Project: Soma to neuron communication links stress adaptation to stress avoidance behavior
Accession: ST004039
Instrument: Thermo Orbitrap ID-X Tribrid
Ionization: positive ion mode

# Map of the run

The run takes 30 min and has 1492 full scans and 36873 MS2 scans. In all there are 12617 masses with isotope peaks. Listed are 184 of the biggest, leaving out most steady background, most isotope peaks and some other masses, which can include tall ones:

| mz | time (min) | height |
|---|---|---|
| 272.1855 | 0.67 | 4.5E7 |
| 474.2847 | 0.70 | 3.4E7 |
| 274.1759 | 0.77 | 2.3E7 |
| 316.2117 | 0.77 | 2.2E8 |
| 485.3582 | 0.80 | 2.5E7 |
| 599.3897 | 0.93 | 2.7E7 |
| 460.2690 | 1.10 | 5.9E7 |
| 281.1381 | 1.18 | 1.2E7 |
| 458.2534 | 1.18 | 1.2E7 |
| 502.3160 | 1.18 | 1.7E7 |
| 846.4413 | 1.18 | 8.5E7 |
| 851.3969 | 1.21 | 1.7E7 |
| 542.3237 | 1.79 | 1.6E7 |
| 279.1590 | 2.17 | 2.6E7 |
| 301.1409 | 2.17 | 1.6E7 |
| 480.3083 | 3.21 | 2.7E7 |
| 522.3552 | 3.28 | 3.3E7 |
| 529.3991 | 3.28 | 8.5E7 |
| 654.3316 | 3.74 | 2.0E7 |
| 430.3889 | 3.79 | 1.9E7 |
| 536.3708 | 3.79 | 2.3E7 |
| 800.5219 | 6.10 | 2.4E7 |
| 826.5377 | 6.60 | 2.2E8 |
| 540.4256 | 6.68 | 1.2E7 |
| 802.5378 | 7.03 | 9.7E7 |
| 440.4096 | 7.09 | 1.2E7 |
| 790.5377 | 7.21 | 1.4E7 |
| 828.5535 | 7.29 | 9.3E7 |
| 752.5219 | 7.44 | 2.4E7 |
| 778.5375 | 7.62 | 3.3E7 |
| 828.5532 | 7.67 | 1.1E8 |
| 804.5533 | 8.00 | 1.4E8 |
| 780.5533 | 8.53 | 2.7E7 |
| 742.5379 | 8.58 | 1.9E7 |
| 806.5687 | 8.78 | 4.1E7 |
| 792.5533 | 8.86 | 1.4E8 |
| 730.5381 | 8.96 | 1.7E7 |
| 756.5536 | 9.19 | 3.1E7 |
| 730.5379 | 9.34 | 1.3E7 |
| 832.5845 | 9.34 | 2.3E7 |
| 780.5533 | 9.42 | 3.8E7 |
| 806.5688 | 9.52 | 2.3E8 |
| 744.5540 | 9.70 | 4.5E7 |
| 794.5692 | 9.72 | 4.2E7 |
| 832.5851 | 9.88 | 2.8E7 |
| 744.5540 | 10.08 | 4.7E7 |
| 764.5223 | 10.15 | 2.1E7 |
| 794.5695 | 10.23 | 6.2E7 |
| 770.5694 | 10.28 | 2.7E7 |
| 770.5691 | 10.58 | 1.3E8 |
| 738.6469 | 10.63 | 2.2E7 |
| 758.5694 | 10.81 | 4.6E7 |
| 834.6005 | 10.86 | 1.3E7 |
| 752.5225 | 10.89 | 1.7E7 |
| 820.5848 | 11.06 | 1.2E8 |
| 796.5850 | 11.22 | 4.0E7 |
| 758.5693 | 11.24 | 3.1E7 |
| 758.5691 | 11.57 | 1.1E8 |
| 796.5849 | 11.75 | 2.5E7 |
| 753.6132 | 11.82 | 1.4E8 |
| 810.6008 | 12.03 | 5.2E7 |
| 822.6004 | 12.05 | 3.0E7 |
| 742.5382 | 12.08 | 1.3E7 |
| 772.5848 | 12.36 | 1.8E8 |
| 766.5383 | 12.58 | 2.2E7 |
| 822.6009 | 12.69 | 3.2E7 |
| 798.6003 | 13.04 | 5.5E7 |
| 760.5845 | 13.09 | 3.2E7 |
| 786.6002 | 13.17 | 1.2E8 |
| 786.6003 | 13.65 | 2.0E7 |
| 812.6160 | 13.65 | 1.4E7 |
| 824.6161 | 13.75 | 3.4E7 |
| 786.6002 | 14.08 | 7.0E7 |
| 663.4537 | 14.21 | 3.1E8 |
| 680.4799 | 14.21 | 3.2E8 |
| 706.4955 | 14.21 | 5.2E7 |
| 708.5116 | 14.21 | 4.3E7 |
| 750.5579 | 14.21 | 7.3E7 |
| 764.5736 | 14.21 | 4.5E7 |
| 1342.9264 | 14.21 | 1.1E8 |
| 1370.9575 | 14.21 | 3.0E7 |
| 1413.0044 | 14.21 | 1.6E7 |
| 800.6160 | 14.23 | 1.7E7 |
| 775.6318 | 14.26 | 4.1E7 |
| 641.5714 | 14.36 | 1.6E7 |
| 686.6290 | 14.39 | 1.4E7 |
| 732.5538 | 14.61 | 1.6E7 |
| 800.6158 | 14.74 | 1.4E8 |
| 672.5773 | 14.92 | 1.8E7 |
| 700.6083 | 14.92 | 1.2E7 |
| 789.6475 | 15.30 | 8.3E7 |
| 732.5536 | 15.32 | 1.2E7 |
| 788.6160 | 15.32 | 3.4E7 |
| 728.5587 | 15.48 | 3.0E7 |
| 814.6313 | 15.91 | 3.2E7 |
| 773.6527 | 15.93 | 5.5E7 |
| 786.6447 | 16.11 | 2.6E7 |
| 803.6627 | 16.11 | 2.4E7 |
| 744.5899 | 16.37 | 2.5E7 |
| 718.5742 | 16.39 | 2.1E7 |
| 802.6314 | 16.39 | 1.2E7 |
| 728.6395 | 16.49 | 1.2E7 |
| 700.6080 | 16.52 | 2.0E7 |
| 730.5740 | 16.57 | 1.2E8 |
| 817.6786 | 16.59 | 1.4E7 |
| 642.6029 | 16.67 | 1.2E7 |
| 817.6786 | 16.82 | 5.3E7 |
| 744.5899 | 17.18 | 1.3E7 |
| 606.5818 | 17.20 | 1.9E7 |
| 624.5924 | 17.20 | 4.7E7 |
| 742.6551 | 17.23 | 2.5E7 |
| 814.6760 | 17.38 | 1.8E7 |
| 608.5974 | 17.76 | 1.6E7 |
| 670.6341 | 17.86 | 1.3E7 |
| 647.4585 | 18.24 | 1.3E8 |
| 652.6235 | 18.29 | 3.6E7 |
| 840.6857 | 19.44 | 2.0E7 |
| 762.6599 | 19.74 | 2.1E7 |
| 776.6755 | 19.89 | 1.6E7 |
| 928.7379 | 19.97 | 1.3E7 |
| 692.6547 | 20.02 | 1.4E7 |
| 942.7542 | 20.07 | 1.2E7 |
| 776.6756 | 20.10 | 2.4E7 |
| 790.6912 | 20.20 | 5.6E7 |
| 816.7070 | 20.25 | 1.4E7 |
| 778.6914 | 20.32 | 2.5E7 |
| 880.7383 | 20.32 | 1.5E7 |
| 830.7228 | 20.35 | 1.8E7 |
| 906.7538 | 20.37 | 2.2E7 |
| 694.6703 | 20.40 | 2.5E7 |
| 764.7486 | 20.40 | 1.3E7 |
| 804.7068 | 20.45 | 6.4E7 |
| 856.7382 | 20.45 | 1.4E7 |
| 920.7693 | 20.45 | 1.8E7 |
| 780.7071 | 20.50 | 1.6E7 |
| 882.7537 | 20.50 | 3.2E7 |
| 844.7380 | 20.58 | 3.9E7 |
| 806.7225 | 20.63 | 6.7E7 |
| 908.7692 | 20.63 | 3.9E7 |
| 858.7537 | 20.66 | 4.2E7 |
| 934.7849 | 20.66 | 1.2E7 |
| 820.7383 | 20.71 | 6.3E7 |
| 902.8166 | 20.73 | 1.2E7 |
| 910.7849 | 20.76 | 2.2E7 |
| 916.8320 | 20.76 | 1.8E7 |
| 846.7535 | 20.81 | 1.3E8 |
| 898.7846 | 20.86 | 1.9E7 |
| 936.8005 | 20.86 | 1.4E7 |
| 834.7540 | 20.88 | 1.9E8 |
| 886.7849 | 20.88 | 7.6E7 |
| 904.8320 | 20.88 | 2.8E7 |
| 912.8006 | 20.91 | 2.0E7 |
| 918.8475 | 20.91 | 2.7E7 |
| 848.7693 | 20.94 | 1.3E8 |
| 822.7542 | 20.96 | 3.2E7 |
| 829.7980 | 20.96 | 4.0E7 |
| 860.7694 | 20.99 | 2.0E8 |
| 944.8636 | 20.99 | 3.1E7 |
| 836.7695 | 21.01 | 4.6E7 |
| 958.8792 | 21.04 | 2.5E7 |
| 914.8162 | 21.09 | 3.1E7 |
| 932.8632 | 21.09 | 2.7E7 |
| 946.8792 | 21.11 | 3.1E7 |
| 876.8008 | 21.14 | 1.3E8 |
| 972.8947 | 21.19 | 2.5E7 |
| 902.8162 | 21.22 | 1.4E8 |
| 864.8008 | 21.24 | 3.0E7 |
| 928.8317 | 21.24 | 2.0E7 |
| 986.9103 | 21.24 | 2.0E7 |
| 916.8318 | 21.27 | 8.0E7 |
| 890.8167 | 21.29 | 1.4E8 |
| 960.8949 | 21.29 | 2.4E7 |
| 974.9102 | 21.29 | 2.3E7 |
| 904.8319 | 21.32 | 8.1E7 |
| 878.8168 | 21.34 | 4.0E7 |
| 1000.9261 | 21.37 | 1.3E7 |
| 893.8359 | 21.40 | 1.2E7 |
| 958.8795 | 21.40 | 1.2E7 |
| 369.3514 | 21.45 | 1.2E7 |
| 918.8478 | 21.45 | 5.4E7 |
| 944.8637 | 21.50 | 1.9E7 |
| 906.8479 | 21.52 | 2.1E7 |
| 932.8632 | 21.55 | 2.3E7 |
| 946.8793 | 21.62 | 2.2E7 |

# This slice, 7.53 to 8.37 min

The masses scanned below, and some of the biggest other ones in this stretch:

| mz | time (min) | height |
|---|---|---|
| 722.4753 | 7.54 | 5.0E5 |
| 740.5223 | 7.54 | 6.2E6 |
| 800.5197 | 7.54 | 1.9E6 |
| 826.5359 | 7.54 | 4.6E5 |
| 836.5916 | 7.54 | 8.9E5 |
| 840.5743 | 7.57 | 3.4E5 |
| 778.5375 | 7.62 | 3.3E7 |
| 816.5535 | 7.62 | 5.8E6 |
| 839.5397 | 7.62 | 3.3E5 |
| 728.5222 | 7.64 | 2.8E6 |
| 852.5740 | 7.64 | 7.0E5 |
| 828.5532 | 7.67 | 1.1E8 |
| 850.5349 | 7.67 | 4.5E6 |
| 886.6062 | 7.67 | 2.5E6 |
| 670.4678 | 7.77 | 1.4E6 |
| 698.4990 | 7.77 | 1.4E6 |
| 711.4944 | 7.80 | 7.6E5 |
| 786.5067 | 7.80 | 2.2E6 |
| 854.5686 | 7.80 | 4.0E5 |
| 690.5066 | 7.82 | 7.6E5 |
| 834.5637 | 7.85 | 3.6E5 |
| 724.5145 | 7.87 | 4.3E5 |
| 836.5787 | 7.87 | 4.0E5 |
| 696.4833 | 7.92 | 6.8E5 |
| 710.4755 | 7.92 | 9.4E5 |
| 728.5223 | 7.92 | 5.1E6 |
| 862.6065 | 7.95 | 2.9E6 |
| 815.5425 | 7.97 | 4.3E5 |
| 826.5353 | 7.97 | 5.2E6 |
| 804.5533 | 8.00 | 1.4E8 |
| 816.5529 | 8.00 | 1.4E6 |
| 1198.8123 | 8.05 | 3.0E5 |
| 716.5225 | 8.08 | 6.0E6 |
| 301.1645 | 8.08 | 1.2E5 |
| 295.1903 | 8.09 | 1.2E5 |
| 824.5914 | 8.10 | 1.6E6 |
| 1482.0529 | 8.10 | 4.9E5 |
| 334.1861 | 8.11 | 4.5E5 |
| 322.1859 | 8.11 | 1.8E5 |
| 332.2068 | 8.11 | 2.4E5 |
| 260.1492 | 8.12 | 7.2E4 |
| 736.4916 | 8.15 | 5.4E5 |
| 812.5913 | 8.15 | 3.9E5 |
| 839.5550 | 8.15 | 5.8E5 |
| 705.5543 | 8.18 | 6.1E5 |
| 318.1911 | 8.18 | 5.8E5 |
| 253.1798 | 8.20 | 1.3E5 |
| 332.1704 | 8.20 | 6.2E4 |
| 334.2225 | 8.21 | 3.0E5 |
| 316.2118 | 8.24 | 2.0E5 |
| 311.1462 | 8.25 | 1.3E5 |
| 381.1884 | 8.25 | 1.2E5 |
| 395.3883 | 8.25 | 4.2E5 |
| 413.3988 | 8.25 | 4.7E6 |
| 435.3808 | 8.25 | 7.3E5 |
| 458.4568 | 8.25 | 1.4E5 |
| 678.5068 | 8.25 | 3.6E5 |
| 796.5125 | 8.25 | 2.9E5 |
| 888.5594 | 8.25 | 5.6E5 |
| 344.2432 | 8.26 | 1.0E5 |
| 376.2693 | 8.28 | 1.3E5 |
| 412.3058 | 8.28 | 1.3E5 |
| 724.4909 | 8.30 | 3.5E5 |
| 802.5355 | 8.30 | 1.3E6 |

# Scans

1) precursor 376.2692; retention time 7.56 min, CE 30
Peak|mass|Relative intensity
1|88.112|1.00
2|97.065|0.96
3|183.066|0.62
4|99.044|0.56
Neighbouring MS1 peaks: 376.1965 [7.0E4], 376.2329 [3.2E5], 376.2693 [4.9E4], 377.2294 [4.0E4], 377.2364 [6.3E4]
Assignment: The ion is C19H38NO6+.
Peak assignments: 183.066: C9H11O4+; 99.044: C5H7O2+; 97.065: C6H9O+; 88.112: C5H14N+

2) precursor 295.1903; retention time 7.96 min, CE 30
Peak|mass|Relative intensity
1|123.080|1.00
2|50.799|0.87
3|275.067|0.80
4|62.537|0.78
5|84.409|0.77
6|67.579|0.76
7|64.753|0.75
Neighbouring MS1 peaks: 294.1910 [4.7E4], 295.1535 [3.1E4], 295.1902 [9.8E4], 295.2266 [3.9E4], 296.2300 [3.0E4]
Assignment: The ion is C17H27O4+. A better scan would help confirm this. Much of the strong signal is not assigned to this ion.

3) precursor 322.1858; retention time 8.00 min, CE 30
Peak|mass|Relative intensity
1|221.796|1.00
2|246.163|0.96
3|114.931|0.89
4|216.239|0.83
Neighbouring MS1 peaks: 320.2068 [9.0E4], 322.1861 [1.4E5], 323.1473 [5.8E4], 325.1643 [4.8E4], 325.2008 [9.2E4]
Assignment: Best ion formula, uncertain: C14H28NO7+. A better scan would help confirm this. Much of the strong signal is not assigned to this ion.

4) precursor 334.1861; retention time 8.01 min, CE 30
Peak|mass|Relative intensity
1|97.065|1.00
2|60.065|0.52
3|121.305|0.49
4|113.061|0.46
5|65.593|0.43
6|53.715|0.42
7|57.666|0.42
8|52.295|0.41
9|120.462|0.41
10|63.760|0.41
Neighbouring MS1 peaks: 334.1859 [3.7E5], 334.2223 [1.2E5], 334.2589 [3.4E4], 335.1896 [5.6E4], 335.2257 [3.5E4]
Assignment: The ion is C15H28NO7+. A better scan would help confirm this. Much of the strong signal is not assigned to this ion.

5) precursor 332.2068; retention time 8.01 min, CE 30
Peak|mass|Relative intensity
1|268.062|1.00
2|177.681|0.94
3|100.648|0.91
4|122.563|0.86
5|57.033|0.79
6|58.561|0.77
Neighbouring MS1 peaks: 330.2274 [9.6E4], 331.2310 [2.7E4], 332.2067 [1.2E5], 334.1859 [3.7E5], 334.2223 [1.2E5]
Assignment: Best ion formula, uncertain: C16H30NO6+. A better scan would help confirm this. Much of the strong signal is not assigned to this ion.

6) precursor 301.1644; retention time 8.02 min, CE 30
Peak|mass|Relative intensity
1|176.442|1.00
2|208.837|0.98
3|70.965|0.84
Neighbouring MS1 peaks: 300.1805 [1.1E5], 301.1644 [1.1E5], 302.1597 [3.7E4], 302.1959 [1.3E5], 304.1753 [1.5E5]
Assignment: Best ion formula, uncertain: C15H25O6+. Another ion of the same compound would help confirm this. Much of the strong signal is not assigned to this ion.

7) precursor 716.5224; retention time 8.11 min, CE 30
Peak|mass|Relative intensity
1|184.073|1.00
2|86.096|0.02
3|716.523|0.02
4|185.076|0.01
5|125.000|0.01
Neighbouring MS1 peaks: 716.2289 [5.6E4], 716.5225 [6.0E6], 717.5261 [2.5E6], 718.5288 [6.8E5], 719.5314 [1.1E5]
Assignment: C39H75NO8P+; most likely C39H74NO8P as [M+H]+. No structure assigned. Likely class: Glycerophospholipids.
Peak assignments: 716.523: C39H75NO8P+ (precursor); 184.073: C5H15NO4P+

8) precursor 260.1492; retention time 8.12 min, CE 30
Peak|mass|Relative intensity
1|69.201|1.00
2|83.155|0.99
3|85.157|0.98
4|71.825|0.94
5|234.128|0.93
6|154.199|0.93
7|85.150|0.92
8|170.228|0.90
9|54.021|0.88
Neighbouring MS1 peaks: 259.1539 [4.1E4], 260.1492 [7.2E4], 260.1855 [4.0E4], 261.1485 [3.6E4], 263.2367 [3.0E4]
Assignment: Best ion formula, uncertain: C12H22NO5+. Much of the strong signal is not assigned to this ion.

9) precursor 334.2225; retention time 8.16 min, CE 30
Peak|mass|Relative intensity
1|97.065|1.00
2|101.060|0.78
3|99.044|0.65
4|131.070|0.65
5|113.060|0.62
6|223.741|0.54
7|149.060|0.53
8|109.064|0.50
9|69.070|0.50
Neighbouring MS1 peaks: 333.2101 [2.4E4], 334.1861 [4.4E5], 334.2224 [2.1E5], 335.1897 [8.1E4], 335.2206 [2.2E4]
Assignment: The ion is C16H32NO6+.
Peak assignments: 149.060: C9H9O2+; 131.070: C6H11O3+; 113.060: C6H9O2+; 109.064: C7H9O+; 101.060: C5H9O2+; 99.044: C5H7O2+; 97.065: C6H9O+; 69.070: C5H9+

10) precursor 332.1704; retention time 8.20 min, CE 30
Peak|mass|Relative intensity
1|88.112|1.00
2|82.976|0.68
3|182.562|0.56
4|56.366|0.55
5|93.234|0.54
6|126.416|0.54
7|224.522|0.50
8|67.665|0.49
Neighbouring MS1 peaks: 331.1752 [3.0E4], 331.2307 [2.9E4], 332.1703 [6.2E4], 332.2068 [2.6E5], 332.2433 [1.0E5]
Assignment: Best ion formula, uncertain: C15H26NO7+. May be an in-source fragment. Much of the strong signal is not assigned to this ion. The spectrum may be mixed.

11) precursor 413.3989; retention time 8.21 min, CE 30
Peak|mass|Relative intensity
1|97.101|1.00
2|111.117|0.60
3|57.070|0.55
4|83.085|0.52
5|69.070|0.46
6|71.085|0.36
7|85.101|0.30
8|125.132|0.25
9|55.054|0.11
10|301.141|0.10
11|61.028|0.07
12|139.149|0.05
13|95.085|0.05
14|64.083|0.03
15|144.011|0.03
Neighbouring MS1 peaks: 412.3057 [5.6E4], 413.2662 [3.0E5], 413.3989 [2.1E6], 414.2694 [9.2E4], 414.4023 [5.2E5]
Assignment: C26H53O3+; most likely C26H52O3 as [M+H]+. No structure assigned.
Peak assignments: 139.149: C10H19+; 125.132: C9H17+; 111.117: C8H15+; 97.101: C7H13+; 95.085: C7H11+; 85.101: C6H13+; 83.085: C6H11+; 71.085: C5H11+; 69.070: C5H9+; 61.028: C2H5O2+; 57.070: C4H9+; 55.054: C4H7+

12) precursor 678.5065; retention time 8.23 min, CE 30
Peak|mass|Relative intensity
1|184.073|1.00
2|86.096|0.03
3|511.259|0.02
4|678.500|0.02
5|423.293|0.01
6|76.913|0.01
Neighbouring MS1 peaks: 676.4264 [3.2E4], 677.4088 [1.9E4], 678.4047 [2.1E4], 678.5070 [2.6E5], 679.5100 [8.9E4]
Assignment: Fragments are those of a phosphatidylcholine. Mass fits PC 28:0, C36H72NO8P, as [M+H]+.
Peak assignments: 678.500: C36H73NO8P+ (precursor); 184.073: C5H15NO4P+

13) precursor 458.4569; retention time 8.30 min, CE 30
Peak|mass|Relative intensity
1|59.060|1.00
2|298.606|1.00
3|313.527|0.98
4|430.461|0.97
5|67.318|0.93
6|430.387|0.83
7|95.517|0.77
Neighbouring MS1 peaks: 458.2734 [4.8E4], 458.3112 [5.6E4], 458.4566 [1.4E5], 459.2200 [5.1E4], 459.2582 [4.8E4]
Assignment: Best ion formula, uncertain: C28H60NO3+. Much of the strong signal is not assigned to this ion. The spectrum may be mixed.

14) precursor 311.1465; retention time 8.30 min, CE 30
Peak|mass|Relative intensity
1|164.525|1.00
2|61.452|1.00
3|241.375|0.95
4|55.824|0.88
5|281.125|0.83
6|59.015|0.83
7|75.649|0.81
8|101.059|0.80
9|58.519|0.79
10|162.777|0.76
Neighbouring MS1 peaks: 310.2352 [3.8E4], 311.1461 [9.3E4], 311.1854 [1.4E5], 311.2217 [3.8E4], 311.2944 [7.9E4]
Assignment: Best ion formula, uncertain: C14H24NaO6+. Another ion of the same compound would help confirm this. Much of the strong signal is not assigned to this ion. The spectrum may be mixed.

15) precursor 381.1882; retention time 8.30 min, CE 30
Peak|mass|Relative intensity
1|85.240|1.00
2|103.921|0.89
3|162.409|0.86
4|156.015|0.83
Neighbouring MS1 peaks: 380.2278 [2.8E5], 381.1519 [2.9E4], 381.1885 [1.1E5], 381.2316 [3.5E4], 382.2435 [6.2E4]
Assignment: Best ion formula, uncertain: C18H30NaO7+. Another ion of the same compound would help confirm this. Much of the strong signal is not assigned to this ion.

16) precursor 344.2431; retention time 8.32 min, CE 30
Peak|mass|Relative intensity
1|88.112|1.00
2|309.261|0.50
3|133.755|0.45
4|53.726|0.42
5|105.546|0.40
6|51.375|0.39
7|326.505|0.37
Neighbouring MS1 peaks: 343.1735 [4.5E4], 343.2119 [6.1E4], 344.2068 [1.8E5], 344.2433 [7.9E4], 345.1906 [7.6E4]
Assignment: Best ion formula, uncertain: C18H34NO5+. A better scan would help confirm this. Much of the strong signal is not assigned to this ion. The spectrum may be mixed.

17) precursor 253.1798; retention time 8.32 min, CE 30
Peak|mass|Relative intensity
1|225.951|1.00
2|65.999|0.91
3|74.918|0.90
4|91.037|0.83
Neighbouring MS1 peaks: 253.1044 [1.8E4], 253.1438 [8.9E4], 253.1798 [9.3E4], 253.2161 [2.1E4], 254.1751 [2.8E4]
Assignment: Best ion formula, uncertain: C15H25O3+. A better scan would help confirm this. Much of the strong signal is not assigned to this ion. The spectrum may be mixed.

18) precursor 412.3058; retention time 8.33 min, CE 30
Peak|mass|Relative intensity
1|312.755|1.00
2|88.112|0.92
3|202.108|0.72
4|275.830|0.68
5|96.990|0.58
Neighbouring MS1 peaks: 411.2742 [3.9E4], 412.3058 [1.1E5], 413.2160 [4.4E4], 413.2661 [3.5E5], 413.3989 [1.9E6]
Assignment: Best ion formula, uncertain: C23H42NO5+. Much of the strong signal is not assigned to this ion. The spectrum may be mixed.

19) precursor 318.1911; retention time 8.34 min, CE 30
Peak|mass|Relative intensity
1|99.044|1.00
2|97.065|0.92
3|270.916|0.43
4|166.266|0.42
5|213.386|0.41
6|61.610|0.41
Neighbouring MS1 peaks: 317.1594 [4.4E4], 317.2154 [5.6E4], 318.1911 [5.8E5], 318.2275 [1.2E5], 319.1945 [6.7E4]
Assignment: The ion is C15H28NO6+.
Peak assignments: 99.044: C5H7O2+; 97.065: C6H9O+

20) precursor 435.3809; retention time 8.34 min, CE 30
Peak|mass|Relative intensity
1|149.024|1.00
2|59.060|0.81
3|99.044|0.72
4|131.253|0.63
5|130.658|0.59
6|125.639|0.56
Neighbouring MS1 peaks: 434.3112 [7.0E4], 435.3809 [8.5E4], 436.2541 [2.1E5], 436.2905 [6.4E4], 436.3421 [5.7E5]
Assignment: Comes out with scan 11, and the two masses fit one molecule, C26H52O3, as [M+H]+ there and [M+Na]+ here. That would make the ion C26H52NaO3+.

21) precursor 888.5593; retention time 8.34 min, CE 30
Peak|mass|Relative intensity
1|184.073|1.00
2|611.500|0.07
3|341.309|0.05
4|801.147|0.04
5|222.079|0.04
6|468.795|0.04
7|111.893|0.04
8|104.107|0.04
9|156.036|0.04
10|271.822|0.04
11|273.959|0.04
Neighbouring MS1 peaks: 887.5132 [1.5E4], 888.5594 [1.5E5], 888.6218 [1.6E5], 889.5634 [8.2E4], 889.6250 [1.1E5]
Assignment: Best ion formula, uncertain: C46H83NO13P+. A better scan would help confirm this. The spectrum may be mixed.
Peak assignments: 611.500: C33H72O7P+; 184.073: C5H15NO4P+

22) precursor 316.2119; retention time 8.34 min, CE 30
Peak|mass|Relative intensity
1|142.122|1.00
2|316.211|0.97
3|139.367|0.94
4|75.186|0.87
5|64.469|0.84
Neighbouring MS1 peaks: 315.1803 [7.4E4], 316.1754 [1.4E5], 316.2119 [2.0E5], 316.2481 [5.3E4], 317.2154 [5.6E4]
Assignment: Best ion formula, uncertain: C16H30NO5+. A better scan would help confirm this. Much of the strong signal is not assigned to this ion.

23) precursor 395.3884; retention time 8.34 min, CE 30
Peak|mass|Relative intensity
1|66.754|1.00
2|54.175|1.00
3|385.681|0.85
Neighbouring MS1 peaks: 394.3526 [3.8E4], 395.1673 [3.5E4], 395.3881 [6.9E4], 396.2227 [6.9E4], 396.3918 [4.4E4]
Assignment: Appears at about the same time as scan 11, and together they fit one molecule, C26H52O3, as [M+H]+ there and [M+H-H2O]+ here. So this ion is probably C26H51O2+.

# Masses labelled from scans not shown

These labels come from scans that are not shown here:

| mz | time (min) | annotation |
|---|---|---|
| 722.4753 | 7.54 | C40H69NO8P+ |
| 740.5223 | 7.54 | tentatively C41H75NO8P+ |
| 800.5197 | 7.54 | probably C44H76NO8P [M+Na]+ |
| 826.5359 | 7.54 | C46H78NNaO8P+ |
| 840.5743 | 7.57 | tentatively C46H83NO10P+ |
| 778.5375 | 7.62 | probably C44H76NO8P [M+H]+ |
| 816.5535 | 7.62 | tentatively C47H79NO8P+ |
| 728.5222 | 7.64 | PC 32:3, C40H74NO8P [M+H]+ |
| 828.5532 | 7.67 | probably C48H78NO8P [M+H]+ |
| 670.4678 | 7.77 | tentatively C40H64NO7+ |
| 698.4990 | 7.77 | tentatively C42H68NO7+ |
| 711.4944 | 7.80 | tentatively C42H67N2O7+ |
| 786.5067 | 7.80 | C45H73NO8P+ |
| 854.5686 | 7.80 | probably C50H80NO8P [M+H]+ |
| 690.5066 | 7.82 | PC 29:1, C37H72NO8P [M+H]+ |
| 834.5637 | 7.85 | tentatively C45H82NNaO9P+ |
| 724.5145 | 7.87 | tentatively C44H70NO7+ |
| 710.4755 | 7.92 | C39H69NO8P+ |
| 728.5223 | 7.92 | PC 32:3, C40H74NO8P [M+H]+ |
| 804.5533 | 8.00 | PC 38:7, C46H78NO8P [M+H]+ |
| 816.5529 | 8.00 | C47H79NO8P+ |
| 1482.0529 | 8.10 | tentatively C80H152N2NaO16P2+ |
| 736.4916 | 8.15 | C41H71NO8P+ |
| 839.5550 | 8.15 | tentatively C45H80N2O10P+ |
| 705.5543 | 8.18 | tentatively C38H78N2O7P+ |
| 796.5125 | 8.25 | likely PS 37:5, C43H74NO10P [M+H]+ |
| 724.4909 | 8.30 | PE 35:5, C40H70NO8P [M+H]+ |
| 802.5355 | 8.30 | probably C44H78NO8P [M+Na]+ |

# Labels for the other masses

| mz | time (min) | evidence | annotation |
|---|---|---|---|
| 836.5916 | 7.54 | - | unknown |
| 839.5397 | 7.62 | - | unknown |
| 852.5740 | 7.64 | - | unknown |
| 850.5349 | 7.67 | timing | probably [M+Na]+ of the molecule that gives 828.5532 (C48H78NO8P) |
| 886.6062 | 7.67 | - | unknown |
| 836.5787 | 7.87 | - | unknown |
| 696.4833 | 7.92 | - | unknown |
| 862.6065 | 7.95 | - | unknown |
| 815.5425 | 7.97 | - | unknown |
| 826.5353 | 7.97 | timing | probably [M+Na]+ of the molecule that gives 804.5533 (PC 38:7) |
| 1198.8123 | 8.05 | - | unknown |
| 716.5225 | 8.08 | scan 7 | probably C39H74NO8P [M+H]+ |
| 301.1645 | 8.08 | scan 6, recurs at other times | tentatively C15H25O6+ (the spectrum may be mixed) (perhaps background, or a peak's tail) |
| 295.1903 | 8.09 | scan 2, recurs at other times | probably C17H27O4+ (the spectrum may be mixed) (perhaps background, or a peak's tail) |
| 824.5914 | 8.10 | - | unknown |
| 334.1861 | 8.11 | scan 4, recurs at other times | probably C15H28NO7+ (the spectrum may be mixed) (perhaps background, or a peak's tail) |
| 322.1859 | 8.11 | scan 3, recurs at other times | tentatively C14H28NO7+ (the spectrum may be mixed) (perhaps background, or a peak's tail) |
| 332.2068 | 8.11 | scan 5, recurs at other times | tentatively C16H30NO6+ (the spectrum may be mixed) (perhaps background, or a peak's tail) |
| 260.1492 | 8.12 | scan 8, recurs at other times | tentatively C12H22NO5+ (the spectrum may be mixed) (perhaps background, or a peak's tail) |
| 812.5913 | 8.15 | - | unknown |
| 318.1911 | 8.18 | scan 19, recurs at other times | C15H28NO6+ (perhaps background, or a peak's tail) |
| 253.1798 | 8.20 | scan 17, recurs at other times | tentatively C15H25O3+ (the spectrum may be mixed) (perhaps background, or a peak's tail) |
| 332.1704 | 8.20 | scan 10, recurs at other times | tentatively C15H26NO7+ (the spectrum may be mixed) (perhaps background, or a peak's tail) |
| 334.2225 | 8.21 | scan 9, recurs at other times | C16H32NO6+ (perhaps background, or a peak's tail) |
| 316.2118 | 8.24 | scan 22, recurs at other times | tentatively C16H30NO5+ (the spectrum may be mixed) (perhaps background, or a peak's tail) |
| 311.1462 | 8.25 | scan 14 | tentatively C14H24NaO6+ (the spectrum may be mixed) |
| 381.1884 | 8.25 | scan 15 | tentatively C18H30NaO7+ (the spectrum may be mixed) |
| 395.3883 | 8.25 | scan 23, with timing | probably [M+H-H2O]+ of the molecule that gives 413.3988 (C26H52O3) |
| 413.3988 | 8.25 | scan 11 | probably C26H52O3 [M+H]+ |
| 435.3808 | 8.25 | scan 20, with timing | probably [M+Na]+ of the molecule that gives 413.3988 (C26H52O3) |
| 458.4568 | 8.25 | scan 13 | tentatively C28H60NO3+ (the spectrum may be mixed) |
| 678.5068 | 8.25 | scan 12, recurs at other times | PC 28:0, C36H72NO8P [M+H]+ (perhaps background, or a peak's tail) |
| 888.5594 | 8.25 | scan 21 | tentatively C46H83NO13P+ (the spectrum may be mixed) |
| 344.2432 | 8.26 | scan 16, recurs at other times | tentatively C18H34NO5+ (the spectrum may be mixed) (perhaps background, or a peak's tail) |
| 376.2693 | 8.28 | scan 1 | C19H38NO6+ |
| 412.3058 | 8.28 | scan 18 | tentatively C23H42NO5+ (the spectrum may be mixed) |

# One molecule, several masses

- At 7.67 min, 2 masses probably come from one molecule, C48H78NO8P: 828.5532 [M+H]+ and 850.5349 [M+Na]+.
- At 8.00 min, 2 masses probably come from one molecule, PC 38:7 (C46H78NO8P): 804.5533 [M+H]+ and 826.5353 [M+Na]+.
- At 8.25 min, 3 masses probably come from one molecule, C26H52O3: 413.3988 [M+H]+, 435.3808 [M+Na]+ and 395.3883 [M+H-H2O]+.